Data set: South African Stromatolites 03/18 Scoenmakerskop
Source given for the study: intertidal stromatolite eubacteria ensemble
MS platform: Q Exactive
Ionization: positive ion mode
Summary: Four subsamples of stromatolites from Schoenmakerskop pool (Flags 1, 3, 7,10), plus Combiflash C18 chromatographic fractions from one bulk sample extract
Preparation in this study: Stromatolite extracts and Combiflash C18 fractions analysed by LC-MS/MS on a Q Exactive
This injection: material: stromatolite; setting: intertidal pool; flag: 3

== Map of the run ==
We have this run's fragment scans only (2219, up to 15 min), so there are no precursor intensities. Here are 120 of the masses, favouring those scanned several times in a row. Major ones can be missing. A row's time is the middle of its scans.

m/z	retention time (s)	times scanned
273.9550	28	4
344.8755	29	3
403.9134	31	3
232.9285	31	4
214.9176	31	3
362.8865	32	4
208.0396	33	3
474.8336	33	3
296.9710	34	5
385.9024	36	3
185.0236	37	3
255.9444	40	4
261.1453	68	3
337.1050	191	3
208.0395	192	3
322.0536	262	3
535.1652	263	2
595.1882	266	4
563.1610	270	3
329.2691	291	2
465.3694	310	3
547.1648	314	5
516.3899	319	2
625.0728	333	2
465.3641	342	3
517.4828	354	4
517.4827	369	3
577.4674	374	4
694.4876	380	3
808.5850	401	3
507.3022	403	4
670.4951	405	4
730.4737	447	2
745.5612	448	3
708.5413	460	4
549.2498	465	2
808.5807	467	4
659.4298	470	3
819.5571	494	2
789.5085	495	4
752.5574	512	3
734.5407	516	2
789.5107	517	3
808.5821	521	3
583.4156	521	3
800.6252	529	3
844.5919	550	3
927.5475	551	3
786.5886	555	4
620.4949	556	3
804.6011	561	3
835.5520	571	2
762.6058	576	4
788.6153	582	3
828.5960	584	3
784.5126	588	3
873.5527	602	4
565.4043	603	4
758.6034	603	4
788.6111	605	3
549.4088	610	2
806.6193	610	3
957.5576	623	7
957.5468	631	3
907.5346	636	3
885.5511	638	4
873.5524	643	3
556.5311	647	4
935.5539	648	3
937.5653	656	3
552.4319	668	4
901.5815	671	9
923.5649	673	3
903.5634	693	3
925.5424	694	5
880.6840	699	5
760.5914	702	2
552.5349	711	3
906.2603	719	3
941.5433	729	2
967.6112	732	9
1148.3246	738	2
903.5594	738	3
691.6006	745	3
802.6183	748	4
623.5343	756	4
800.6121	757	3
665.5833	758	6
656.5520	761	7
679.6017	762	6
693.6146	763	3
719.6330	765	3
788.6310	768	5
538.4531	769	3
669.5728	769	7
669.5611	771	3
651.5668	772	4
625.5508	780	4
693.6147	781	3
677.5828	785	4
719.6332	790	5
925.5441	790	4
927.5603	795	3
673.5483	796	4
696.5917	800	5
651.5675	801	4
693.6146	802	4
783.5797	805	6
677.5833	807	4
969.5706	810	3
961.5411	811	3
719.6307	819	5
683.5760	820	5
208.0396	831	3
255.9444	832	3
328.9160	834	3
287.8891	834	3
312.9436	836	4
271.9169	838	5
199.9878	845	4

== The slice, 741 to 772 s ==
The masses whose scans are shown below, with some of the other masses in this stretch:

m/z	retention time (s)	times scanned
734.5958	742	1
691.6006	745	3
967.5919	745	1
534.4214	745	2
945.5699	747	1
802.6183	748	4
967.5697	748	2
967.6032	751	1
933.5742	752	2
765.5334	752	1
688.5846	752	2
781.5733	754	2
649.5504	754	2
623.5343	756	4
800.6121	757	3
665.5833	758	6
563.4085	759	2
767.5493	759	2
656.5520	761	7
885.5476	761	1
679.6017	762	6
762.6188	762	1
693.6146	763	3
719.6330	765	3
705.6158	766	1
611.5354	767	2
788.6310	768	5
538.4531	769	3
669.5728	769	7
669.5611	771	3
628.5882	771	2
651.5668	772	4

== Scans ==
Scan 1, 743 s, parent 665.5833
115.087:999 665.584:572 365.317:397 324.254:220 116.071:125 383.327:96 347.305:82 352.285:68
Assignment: C40H77N2O5+; most likely C40H76N2O5 as [M+H]+. No structure assigned.
Possible structures for C40H76N2O5 [M+H]+ (probability):
  7% CCCCCCCCC=CCCCCCCCC(=O)OC(CCCCCCCC)CCCCCCCC(=O)NC(CCCN)C(=O)O
  3% CCCCCCCCC=CCCCCCCCC(=O)OC(CCCCCCCCCCCCCC)CC(=O)NC(CCCN)C(=O)O (in silico)
  90% not listed
Fragment ions:
  665.584 precursor
  383.327 C22H43N2O3+
  365.317 C22H41N2O2+
  352.285 C21H38NO3+
  347.305 C22H39N2O+
  324.254 C19H34NO3+
  116.071 C5H10NO2+
  115.087 C5H11N2O+

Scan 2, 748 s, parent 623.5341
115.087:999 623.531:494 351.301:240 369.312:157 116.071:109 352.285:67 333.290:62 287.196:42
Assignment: C37H71N2O5+; most likely C37H70N2O5 as [M+H]+. No structure assigned.
Possible structures for C37H70N2O5 [M+H]+ (probability):
  12% CCCCCCC=CCCCCCCCC(=O)OC(CCCCCCCCCCCCC)CC(=O)NC(CCCN)C(=O)O (in silico)
  10% CCCCCCC=CCCCCCCCC(=O)OC(CCCCCCCC)CCCCCCC(=O)NC(CCCN)C(=O)O
  3% CCCCCCC=CCCCCCCCC(=O)OC(CCCCCCC)CCCCCCCC(=O)NC(CCCN)C(=O)O (in silico)
  75% not listed
Fragment ions:
  623.531 precursor
  369.312 C21H41N2O3+
  352.285 C21H38NO3+
  351.301 C21H39N2O2+
  333.290 C21H37N2O+
  287.196 C14H27N2O4+
  116.071 C5H10NO2+
  115.087 C5H11N2O+

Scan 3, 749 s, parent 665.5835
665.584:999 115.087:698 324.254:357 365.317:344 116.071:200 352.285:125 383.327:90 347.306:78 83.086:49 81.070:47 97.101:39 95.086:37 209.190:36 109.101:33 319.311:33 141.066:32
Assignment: C40H77N2O5+; most likely C40H76N2O5 as [M+H]+. No structure assigned.
Possible structures for C40H76N2O5 [M+H]+ (probability):
  7% CCCCCCCCC=CCCCCCCCC(=O)OC(CCCCCCCC)CCCCCCCC(=O)NC(CCCN)C(=O)O
  3% CCCCCCCCC=CCCCCCCCC(=O)OC(CCCCCCCCCCCCCC)CC(=O)NC(CCCN)C(=O)O (in silico)
  90% not listed
Fragment ions:
  665.584 precursor
  383.327 C22H43N2O3+
  365.317 C22H41N2O2+
  352.285 C21H38NO3+
  347.306 C22H39N2O+
  324.254 C19H34NO3+
  319.311 C21H39N2+
  209.190 C14H25O+
  141.066 C6H9N2O2+
  116.071 C5H10NO2+
  115.087 C5H11N2O+
  109.101 C8H13+
  97.101 C7H13+
  95.086 C7H11+
  83.086 C6H11+
  81.070 C6H9+

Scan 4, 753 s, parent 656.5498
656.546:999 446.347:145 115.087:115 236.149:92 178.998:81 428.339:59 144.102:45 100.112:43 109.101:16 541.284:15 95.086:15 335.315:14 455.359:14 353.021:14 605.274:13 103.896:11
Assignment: Lipid: DGTS 28:0 (C38H73NO7, [M+H]+).
Fragment ions:
  656.546 precursor
  446.347 C24H48NO6+
  428.339 C24H46NO5+
  236.149 C10H22NO5+
  144.102 C7H14NO2+
  109.101 C8H13+
  100.112 C6H14N+
  95.086 C7H11+

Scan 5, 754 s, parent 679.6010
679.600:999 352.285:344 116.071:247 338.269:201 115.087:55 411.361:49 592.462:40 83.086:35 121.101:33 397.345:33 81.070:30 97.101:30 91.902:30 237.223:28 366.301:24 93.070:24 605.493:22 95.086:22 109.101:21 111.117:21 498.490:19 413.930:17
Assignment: C41H79N2O5+; most likely C41H78N2O5 as [M+H]+. No structure assigned. Likely class: Carboxylic acids and derivatives. This scan alone may not settle the call.
Possible structures for C41H78N2O5 [M+H]+ (probability):
  8% CCCCCCCCC=CCCCCCCCC(=O)OC(CCCCCCCCCCCCCCC)CC(=O)NC(CCCN)C(=O)O (in silico)
  8% CCCCCCCCC=CCCCCCCCC(=O)OC(CCCCCCCCC)CCCCCCCC(=O)NC(CCCN)C(=O)O
  84% not listed
Fragment ions:
  679.600 precursor
  498.490 C31H64NO3+
  411.361 C24H47N2O3+
  397.345 C23H45N2O3+
  366.301 C22H40NO3+
  352.285 C21H38NO3+
  338.269 C20H36NO3+
  121.101 C9H13+
  116.071 C5H10NO2+
  115.087 C5H11N2O+
  111.117 C8H15+
  109.101 C8H13+
  97.101 C7H13+
  95.086 C7H11+
  93.070 C7H9+
  83.086 C6H11+
  81.070 C6H9+

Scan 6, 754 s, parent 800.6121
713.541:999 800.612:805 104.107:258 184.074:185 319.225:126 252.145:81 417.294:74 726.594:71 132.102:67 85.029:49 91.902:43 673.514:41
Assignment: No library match. No formula scored well. Low-mass fragments fit 132.102 C6H14NO2+, 104.107 C5H14NO+.

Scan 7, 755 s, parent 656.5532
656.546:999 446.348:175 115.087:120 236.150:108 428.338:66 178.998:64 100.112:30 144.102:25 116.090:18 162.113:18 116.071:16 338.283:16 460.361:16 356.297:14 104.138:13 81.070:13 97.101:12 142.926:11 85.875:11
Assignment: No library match. No formula scored well. Low-mass fragments fit 162.113 C7H16NO3+, 116.071 C5H10NO2+, 115.087 C5H11N2O+, 100.112 C6H14N+, 97.101 C7H13+, 81.070 C6H9+.

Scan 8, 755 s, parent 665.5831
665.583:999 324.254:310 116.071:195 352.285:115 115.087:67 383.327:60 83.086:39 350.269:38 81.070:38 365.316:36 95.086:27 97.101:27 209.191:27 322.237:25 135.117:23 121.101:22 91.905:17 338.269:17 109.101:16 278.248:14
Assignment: C40H77N2O5+; most likely C40H76N2O5 as [M+H]+. No structure assigned. This scan alone may not settle the call.
Possible structures for C40H76N2O5 [M+H]+ (probability):
  6% CCCCCCCCC=CCCCCCCCC(=O)OC(CCCCCCCC)CCCCCCCC(=O)NC(CCCN)C(=O)O
  5% CCCCCCCCCCCCCC(CC(=O)NC(CCCN)C(=O)O)OC(=O)CCCCCCCCCC1CC1CCCCCC
  5% CCCCCCCCC=CCCCCCCCC(=O)OC(CCCCCCCCCCCCCC)CC(=O)NC(CCCN)C(=O)O (in silico)
  84% not listed
Fragment ions:
  665.583 precursor
  383.327 C22H43N2O3+
  365.316 C22H41N2O2+
  352.285 C21H38NO3+
  350.269 C21H36NO3+
  338.269 C20H36NO3+
  324.254 C19H34NO3+
  322.237 C19H32NO3+
  278.248 C18H32NO+
  209.191 C14H25O+
  135.117 C10H15+
  121.101 C9H13+
  116.071 C5H10NO2+
  115.087 C5H11N2O+
  109.101 C8H13+
  97.101 C7H13+
  95.086 C7H11+
  83.086 C6H11+
  81.070 C6H9+

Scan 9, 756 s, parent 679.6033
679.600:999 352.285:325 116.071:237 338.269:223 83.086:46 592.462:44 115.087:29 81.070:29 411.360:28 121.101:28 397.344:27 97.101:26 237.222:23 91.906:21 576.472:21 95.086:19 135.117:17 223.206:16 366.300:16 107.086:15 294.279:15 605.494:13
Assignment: C41H79N2O5+; most likely C41H78N2O5 as [M+H]+. No structure assigned. This scan alone may not settle the call.
Possible structures for C41H78N2O5 [M+H]+ (probability):
  7% CCCCCCCCC=CCCCCCCCC(=O)OC(CCCCCCCCCCCCCCC)CC(=O)NC(CCCN)C(=O)O (in silico)
  7% CCCCCCCCC=CCCCCCCCC(=O)OC(CCCCCCCCC)CCCCCCCC(=O)NC(CCCN)C(=O)O
  86% not listed
Fragment ions:
  679.600 precursor
  411.360 C24H47N2O3+
  397.344 C23H45N2O3+
  366.300 C22H40NO3+
  352.285 C21H38NO3+
  338.269 C20H36NO3+
  294.279 C19H36NO+
  237.222 C16H29O+
  223.206 C15H27O+
  135.117 C10H15+
  121.101 C9H13+
  116.071 C5H10NO2+
  115.087 C5H11N2O+
  107.086 C8H11+
  97.101 C7H13+
  95.086 C7H11+
  83.086 C6H11+
  81.070 C6H9+

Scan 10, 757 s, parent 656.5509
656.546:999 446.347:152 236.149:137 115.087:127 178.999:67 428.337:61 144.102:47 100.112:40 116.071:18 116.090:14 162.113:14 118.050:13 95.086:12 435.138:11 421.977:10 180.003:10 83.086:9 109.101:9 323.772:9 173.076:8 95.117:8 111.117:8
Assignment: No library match. No formula scored well. Low-mass fragments fit 162.113 C7H16NO3+, 118.050 C4H8NO3+, 116.071 C5H10NO2+, 115.087 C5H11N2O+, 111.117 C8H15+, 109.101 C8H13+, 100.112 C6H14N+, 95.086 C7H11+, 83.086 C6H11+.

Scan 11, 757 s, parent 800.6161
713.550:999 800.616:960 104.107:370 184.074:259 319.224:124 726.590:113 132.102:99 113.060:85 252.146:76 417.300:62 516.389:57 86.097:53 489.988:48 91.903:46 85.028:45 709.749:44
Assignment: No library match. No formula scored well. Low-mass fragments fit 132.102 C6H14NO2+, 113.060 C6H9O2+, 104.107 C5H14NO+, 86.097 C5H12N+.

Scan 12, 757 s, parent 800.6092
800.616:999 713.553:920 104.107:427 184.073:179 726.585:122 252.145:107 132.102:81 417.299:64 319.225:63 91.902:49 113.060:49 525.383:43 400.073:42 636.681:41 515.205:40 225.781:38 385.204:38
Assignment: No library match. No formula scored well. Low-mass fragments fit 113.060 C6H9O2+, 104.107 C5H14NO+.

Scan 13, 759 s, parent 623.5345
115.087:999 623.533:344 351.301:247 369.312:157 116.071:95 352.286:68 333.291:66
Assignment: C37H71N2O5+; most likely C37H70N2O5 as [M+H]+. No structure assigned. Likely class: Carboxylic acids and derivatives.
Fragment ions:
  623.533 precursor
  369.312 C21H41N2O3+
  352.286 C21H38NO3+
  351.301 C21H39N2O2+
  333.291 C21H37N2O+
  116.071 C5H10NO2+
  115.087 C5H11N2O+

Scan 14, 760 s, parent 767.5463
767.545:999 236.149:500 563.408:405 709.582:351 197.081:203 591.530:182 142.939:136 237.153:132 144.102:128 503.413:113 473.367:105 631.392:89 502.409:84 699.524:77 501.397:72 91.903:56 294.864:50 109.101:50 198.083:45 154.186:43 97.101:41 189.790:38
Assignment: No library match. No formula scored well. Low-mass fragments fit 144.102 C7H14NO2+, 109.101 C8H13+, 97.101 C7H13+.

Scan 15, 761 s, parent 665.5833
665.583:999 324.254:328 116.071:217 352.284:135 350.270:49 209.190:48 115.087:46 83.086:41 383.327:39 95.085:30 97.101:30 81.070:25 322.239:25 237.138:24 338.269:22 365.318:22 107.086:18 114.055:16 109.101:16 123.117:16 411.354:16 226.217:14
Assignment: Ion formula probably C40H77N2O5+.
Possible structures for C40H76N2O5 [M+H]+ (probability):
  15% CCCCCCC=CCCCCCCCC(=O)OC(CCCCCCCCCC)CCCCCCCC(=O)NC(CCCN)C(=O)O
  8% CCCCCCCCCCCCCC(CC(=O)NC(CCCN)C(=O)O)OC(=O)CCCCCCCCCC1CC1CCCCCC
  6% CCCCCCCCCC=CCCCCCCCC(=O)OC(CCCCCCCC)CCCCCCC(=O)NC(CCCN)C(=O)O
  71% not listed
Fragment ions:
  665.583 precursor
  383.327 C22H43N2O3+
  365.318 C22H41N2O2+
  352.284 C21H38NO3+
  350.270 C21H36NO3+
  338.269 C20H36NO3+
  324.254 C19H34NO3+
  322.239 C19H32NO3+
  237.138 C16H17N2+
  226.217 C14H28NO+
  209.190 C14H25O+
  123.117 C9H15+
  116.071 C5H10NO2+
  115.087 C5H11N2O+
  114.055 C5H8NO2+
  109.101 C8H13+
  107.086 C8H11+
  97.101 C7H13+
  95.085 C7H11+
  83.086 C6H11+
  81.070 C6H9+

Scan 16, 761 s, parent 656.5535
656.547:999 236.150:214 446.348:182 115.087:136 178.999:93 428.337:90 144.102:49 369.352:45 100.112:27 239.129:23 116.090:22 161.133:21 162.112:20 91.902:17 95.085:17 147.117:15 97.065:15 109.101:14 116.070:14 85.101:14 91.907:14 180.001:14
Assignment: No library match. No formula scored well. Low-mass fragments fit 161.133 C12H17+, 147.117 C11H15+, 144.102 C7H14NO2+, 116.070 C5H10NO2+, 115.087 C5H11N2O+, 109.101 C8H13+, 100.112 C6H14N+, 95.085 C7H11+, 85.101 C6H13+.

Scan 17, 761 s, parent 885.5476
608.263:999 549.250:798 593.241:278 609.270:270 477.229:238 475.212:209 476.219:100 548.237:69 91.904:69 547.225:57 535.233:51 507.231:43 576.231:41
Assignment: Ion formula probably C55H73N4O6+. This scan alone may not settle the call.
Possible structures for C55H72N4O6 [M+H]+ (probability):
  35% Pheophytin-b, C=Cc1c(C)c2cc3nc(c4c5[nH]c(cc6nc(cc1[nH]2)C(C=O)=C6CC)c(C)c5C(=O)C4C(=O)OC)C(CCC(=O)OCC=C(C)CCCC(C)CCCC(C)CCCC(C)C)C3C
  65% not listed
Fragment ions:
  609.270 C35H37N4O6+
  608.263 C35H36N4O6+•
  593.241 C34H33N4O6+
  549.250 C33H33N4O4+
  547.225 C34H31N2O5+
  535.233 C32H31N4O4+
  476.219 C27H30N3O5+

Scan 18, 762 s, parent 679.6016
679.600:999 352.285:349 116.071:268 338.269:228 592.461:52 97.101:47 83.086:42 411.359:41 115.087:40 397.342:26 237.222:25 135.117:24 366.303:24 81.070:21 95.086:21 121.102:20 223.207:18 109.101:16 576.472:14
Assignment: C41H79N2O5+; most likely C41H78N2O5 as [M+H]+. No structure assigned. This scan alone may not settle the call.
Possible structures for C41H78N2O5 [M+H]+ (probability):
  8% CCCCCCCCC=CCCCCCCCC(=O)OC(CCCCCCCCCCCCCCC)CC(=O)NC(CCCN)C(=O)O (in silico)
  8% CCCCCCCCC=CCCCCCCCC(=O)OC(CCCCCCCCC)CCCCCCCC(=O)NC(CCCN)C(=O)O
  84% not listed
Fragment ions:
  679.600 precursor
  411.359 C24H47N2O3+
  397.342 C23H45N2O3+
  352.285 C21H38NO3+
  338.269 C20H36NO3+
  237.222 C16H29O+
  223.207 C15H27O+
  135.117 C10H15+
  121.102 C9H13+
  116.071 C5H10NO2+
  115.087 C5H11N2O+
  109.101 C8H13+
  97.101 C7H13+
  95.086 C7H11+
  83.086 C6H11+
  81.070 C6H9+

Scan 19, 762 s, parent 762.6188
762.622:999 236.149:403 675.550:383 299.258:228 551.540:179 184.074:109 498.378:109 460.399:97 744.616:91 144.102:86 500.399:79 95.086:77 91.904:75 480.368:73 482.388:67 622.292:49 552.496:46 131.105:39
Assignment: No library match. No formula scored well. Low-mass fragments fit 144.102 C7H14NO2+, 95.086 C7H11+.

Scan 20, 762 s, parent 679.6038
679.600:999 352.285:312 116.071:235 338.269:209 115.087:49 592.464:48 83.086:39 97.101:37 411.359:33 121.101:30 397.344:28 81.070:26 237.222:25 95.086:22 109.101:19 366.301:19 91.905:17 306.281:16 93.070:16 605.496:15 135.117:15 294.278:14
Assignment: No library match. No formula scored well. Low-mass fragments fit 121.101 C9H13+, 116.071 C5H10NO2+, 115.087 C5H11N2O+, 109.101 C8H13+, 97.101 C7H13+, 95.086 C7H11+, 93.070 C7H9+, 83.086 C6H11+, 81.070 C6H9+.

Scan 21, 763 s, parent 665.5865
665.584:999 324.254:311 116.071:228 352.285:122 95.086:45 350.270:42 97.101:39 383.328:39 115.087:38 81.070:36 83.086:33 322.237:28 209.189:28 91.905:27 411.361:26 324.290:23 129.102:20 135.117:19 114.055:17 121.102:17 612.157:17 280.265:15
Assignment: Ion formula probably C40H77N2O5+.
Possible structures for C40H76N2O5 [M+H]+ (probability):
  15% CCCCCCC=CCCCCCCCC(=O)OC(CCCCCCCCCC)CCCCCCCC(=O)NC(CCCN)C(=O)O
  8% CCCCCCCCCCCCCC(CC(=O)NC(CCCN)C(=O)O)OC(=O)CCCCCCCCCC1CC1CCCCCC
  6% CCCCCCCCCC=CCCCCCCCC(=O)OC(CCCCCCCC)CCCCCCC(=O)NC(CCCN)C(=O)O
  71% not listed
Fragment ions:
  665.584 precursor
  411.361 C24H47N2O3+
  383.328 C22H43N2O3+
  352.285 C21H38NO3+
  350.270 C21H36NO3+
  324.290 C20H38NO2+
  324.254 C19H34NO3+
  322.237 C19H32NO3+
  280.265 C18H34NO+
  209.189 C14H25O+
  135.117 C10H15+
  129.102 C6H13N2O+
  121.102 C9H13+
  116.071 C5H10NO2+
  115.087 C5H11N2O+
  114.055 C5H8NO2+
  97.101 C7H13+
  95.086 C7H11+
  83.086 C6H11+
  81.070 C6H9+

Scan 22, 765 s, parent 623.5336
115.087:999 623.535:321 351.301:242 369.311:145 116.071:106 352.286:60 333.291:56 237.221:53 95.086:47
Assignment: C37H71N2O5+; most likely C37H70N2O5 as [M+H]+. No structure assigned.
Fragment ions:
  623.535 precursor
  369.311 C21H41N2O3+
  352.286 C21H38NO3+
  351.301 C21H39N2O2+
  333.291 C21H37N2O+
  237.221 C16H29O+
  116.071 C5H10NO2+
  115.087 C5H11N2O+
  95.086 C7H11+

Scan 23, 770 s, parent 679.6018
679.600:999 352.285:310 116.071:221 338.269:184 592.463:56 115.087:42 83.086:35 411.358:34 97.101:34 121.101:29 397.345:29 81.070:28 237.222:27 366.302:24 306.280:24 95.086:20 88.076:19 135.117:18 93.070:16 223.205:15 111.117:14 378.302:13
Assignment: C41H79N2O5+; most likely C41H78N2O5 as [M+H]+. No structure assigned. This scan alone may not settle the call.
Possible structures for C41H78N2O5 [M+H]+ (probability):
  8% CCCCCCCCC=CCCCCCCCC(=O)OC(CCCCCCCCCCCCCCC)CC(=O)NC(CCCN)C(=O)O (in silico)
  8% CCCCCCCCC=CCCCCCCCC(=O)OC(CCCCCCCCC)CCCCCCCC(=O)NC(CCCN)C(=O)O
  84% not listed
Fragment ions:
  679.600 precursor
  411.358 C24H47N2O3+
  397.345 C23H45N2O3+
  378.302 C23H40NO3+
  366.302 C22H40NO3+
  352.285 C21H38NO3+
  338.269 C20H36NO3+
  306.280 C20H36NO+
  237.222 C16H29O+
  223.205 C15H27O+
  135.117 C10H15+
  121.101 C9H13+
  116.071 C5H10NO2+
  115.087 C5H11N2O+
  111.117 C8H15+
  97.101 C7H13+
  95.086 C7H11+
  93.070 C7H9+
  88.076 C4H10NO+
  83.086 C6H11+
  81.070 C6H9+

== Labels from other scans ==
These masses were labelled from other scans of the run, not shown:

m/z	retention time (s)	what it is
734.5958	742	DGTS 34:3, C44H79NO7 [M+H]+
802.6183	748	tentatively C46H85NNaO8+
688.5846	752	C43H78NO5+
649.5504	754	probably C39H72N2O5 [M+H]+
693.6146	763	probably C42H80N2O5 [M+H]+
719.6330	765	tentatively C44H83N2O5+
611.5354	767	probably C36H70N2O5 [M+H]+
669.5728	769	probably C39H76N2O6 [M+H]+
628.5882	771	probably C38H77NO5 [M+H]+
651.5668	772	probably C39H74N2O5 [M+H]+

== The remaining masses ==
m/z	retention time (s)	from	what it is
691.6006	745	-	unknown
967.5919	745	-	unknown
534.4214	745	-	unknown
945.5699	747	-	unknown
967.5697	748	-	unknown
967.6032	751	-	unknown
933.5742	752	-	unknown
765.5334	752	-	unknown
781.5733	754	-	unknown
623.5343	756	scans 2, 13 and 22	probably C37H70N2O5 [M+H]+
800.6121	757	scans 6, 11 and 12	unknown
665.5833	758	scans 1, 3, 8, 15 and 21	probably C40H76N2O5 [M+H]+
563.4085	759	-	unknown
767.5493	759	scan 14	unknown
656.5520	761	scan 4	DGTS 28:0, C38H73NO7 [M+H]+
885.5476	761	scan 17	tentatively C55H73N4O6+
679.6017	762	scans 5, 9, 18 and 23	probably C41H78N2O5 [M+H]+
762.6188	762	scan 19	unknown
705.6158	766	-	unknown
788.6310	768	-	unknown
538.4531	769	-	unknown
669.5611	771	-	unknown